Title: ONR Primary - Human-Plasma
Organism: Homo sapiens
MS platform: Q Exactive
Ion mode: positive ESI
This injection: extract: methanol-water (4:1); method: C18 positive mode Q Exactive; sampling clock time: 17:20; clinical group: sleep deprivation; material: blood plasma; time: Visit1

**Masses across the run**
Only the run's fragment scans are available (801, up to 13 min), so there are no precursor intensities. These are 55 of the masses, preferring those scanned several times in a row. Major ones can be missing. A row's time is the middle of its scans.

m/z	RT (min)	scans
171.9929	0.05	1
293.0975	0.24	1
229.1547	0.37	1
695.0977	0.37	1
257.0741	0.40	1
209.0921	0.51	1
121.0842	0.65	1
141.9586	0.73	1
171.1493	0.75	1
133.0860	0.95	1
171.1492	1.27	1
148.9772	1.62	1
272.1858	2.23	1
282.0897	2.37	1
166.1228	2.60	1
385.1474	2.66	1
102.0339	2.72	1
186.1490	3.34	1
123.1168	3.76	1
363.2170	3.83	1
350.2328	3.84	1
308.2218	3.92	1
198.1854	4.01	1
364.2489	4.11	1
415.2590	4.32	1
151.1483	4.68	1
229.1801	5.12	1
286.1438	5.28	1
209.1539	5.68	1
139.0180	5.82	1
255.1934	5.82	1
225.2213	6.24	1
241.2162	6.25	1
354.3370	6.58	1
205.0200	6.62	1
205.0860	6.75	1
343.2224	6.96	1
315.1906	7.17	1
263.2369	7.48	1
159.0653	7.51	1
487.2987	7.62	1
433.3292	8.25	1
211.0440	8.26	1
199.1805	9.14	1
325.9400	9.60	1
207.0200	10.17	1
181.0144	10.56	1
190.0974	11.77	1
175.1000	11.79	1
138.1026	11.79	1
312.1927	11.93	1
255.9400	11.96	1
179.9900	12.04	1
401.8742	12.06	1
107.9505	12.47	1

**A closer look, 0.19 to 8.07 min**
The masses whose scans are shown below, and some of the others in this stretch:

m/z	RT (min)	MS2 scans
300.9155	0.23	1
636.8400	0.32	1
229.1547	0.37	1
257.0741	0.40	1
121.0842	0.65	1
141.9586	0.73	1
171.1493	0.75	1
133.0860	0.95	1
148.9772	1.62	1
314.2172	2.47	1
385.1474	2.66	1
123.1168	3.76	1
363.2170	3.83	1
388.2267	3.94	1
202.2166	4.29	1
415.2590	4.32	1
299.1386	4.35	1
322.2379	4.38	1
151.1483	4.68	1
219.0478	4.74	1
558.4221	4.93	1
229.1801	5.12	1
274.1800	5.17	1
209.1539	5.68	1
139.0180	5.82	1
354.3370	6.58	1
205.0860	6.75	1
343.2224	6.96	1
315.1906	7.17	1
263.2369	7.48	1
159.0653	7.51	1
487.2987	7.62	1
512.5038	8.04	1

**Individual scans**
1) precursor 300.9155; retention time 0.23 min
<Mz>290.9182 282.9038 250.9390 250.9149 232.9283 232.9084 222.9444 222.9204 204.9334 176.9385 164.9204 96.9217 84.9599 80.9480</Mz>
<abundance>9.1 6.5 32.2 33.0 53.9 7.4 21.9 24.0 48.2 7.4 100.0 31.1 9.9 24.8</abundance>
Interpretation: Reads as inorganic or metal-containing ion. (p = 0.65)

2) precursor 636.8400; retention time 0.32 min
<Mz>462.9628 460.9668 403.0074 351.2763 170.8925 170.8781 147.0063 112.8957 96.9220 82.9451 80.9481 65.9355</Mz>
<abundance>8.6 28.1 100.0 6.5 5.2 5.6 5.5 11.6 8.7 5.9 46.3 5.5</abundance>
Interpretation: Reads as inorganic or metal-containing ion. (p = 0.80)

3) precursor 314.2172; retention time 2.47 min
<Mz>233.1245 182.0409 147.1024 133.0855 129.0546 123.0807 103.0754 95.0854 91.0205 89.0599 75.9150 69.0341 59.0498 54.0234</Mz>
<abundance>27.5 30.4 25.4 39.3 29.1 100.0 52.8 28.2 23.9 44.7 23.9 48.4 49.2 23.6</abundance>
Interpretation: C13H32NO7+; most likely C13H28O7 as [M+NH4]+. No structure assigned. (p = 0.73).
Possible structures for C13H28O7 [M+NH4]+ (probability):
0.39 hexaethylene glycol monomethyl ether, COCCOCCOCCOCCOCCOCCO
0.05 COCCOCCOCCOCCOCOCCOC
0.56 none of these
Peaks:
m/z 59.0498 C3H7O+
m/z 69.0341 C4H5O+
m/z 89.0599 C4H9O2+
m/z 95.0854 C7H11+
m/z 103.0754 C5H11O2+
m/z 123.0807 C8H11O+
m/z 129.0546 C6H9O3+
m/z 133.0855 C6H13O3+
m/z 147.1024 C7H15O3+

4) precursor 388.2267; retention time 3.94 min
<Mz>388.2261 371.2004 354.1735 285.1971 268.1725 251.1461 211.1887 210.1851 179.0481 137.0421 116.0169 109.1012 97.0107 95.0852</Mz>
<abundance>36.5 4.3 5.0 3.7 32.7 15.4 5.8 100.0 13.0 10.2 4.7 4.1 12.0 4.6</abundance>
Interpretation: C18H34N3O4S+ fits the precursor's mass; [M+H]+ of C18H33N3O4S. Structure not assigned.
Peaks:
m/z 95.0852 C7H11+
m/z 97.0107 C5H5S+
m/z 109.1012 C8H13+
m/z 116.0169 C4H6NOS+
m/z 137.0421 C8H9S+
m/z 179.0481 C5H11N2O3S+
m/z 210.1851 C13H24NO+
m/z 251.1461 C15H23OS+
m/z 268.1725 C15H26NOS+
m/z 371.2004 C18H31N2O4S+
m/z 388.2261 precursor

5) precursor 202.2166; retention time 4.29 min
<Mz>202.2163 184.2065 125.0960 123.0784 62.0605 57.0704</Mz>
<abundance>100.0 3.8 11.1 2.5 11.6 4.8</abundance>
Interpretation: The ion is C12H28NO+. (p = 0.98).
Peaks:
m/z 57.0704 C4H9+
m/z 62.0605 C2H8NO+
m/z 184.2065 C12H26N+
m/z 202.2163 precursor

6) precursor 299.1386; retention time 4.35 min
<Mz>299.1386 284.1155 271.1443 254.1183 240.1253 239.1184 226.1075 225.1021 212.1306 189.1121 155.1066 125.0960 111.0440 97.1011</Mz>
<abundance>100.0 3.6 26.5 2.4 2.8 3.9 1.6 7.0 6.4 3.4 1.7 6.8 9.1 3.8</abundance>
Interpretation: C17H19N2O3+; most likely C17H18N2O3 as [M+H]+. No structure assigned. (p = 0.72).
Peaks:
m/z 97.1011 C7H13+
m/z 111.0440 C6H7O2+
m/z 125.0960 C8H13O+
m/z 155.1066 C9H15O2+
m/z 212.1306 C14H16N2+•
m/z 225.1021 C14H13N2O+
m/z 239.1184 C15H15N2O+
m/z 240.1253 C15H16N2O+•
m/z 254.1183 C16H16NO2+
m/z 271.1443 C16H19N2O2+
m/z 284.1155 C16H16N2O3+•
m/z 299.1386 precursor

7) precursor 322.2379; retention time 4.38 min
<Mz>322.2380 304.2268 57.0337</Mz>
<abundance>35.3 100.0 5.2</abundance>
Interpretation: The ion is C19H32NO3+. This scan alone may not settle the call. (p = 0.97).
Possible structures for C19H31NO3 [M+H]+ (probability):
0.14 CCCCCCCCC1CCC(O)c2[nH]c(C)c(OC)c(=O)c21
0.04 CCCCCCCCC1CCCc2[nH]c(CO)c(OC)c(=O)c21
0.82 none of these
Peaks:
m/z 57.0337 C3H5O+
m/z 304.2268 C19H30NO2+
m/z 322.2380 precursor

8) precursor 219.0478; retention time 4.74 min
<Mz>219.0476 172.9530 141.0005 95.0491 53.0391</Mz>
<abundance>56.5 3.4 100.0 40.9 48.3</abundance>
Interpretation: [M+H]+ of C12H10O2S, probably Diphenylsulfone, O=S(=O)(c1ccccc1)c1ccccc1. (p = 0.88). Class: Benzene and substituted derivatives.
Possible structures for C12H10O2S [M+H]+ (probability):
0.88 Diphenylsulfone, O=S(=O)(c1ccccc1)c1ccccc1
0.12 none of these
Peaks:
m/z 53.0391 C4H5+
m/z 95.0491 C6H7O+
m/z 141.0005 C6H5O2S+ (*S(=O)(=O)c1ccccc1)
m/z 219.0476 precursor

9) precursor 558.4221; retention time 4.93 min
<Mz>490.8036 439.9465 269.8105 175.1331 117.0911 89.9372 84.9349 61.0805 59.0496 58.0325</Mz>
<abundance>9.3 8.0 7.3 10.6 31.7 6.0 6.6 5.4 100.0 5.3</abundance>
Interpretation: Best structure, with high confidence: PPG (9), CC(O)COC(C)COC(C)COC(C)COC(C)COC(C)COC(C)COC(C)COC(C)CO (C27H56O10, [M+NH4]+). (p = 0.94).
Possible structures for C27H56O10 [M+NH4]+ (probability):
0.94 PPG (9), CC(O)COC(C)COC(C)COC(C)COC(C)COC(C)COC(C)COC(C)COC(C)CO
0.06 none of these
Peaks:
m/z 59.0496 C3H7O+
m/z 117.0911 C6H13O2+
m/z 175.1331 C9H19O3+

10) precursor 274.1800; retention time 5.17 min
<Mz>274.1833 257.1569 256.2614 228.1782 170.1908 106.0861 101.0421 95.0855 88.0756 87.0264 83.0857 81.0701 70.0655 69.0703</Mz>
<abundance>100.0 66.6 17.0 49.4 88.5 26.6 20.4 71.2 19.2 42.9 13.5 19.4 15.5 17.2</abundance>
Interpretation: The ion is C17H24NO2+.

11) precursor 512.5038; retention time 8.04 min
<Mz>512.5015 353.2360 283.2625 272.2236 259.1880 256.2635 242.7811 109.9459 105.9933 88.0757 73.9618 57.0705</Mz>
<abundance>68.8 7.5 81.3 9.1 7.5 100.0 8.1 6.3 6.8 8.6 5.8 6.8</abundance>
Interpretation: The ion is C32H66NO3+. (p = 0.99).
Peaks:
m/z 57.0705 C4H9+
m/z 88.0757 C4H10NO+
m/z 256.2635 C16H34NO+
m/z 283.2625 C18H35O2+
m/z 512.5015 precursor

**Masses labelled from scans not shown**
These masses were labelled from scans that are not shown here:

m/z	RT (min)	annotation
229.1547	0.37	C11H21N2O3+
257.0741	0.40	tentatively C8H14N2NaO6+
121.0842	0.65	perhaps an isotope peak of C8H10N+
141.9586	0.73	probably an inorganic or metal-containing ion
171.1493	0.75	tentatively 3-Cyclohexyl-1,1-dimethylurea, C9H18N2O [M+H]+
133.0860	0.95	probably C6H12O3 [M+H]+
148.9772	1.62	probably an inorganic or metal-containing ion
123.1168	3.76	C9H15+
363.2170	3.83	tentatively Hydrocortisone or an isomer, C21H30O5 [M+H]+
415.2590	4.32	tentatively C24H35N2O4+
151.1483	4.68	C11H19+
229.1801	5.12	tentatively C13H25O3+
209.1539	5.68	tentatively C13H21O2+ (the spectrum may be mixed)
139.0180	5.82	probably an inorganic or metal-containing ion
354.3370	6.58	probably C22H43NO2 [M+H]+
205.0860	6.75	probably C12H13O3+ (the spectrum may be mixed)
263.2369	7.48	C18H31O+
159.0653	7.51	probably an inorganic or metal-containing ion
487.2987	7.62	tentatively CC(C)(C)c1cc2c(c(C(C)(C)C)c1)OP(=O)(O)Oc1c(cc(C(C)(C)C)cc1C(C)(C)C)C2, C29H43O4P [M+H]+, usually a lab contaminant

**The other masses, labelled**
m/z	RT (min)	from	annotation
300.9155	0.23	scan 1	probably an inorganic or metal-containing ion
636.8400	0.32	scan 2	probably an inorganic or metal-containing ion
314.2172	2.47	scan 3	probably C13H28O7 [M+NH4]+
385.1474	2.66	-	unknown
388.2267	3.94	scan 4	probably C18H33N3O4S [M+H]+
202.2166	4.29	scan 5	C12H28NO+
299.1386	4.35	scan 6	probably C17H18N2O3 [M+H]+
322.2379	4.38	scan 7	probably C19H32NO3+
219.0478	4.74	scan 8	likely Diphenylsulfone, C12H10O2S [M+H]+, usually a lab contaminant
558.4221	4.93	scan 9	PPG (9), C27H56O10 [M+NH4]+, usually a lab contaminant
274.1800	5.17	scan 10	probably C17H24NO2+
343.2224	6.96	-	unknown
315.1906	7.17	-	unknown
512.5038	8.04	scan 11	C32H66NO3+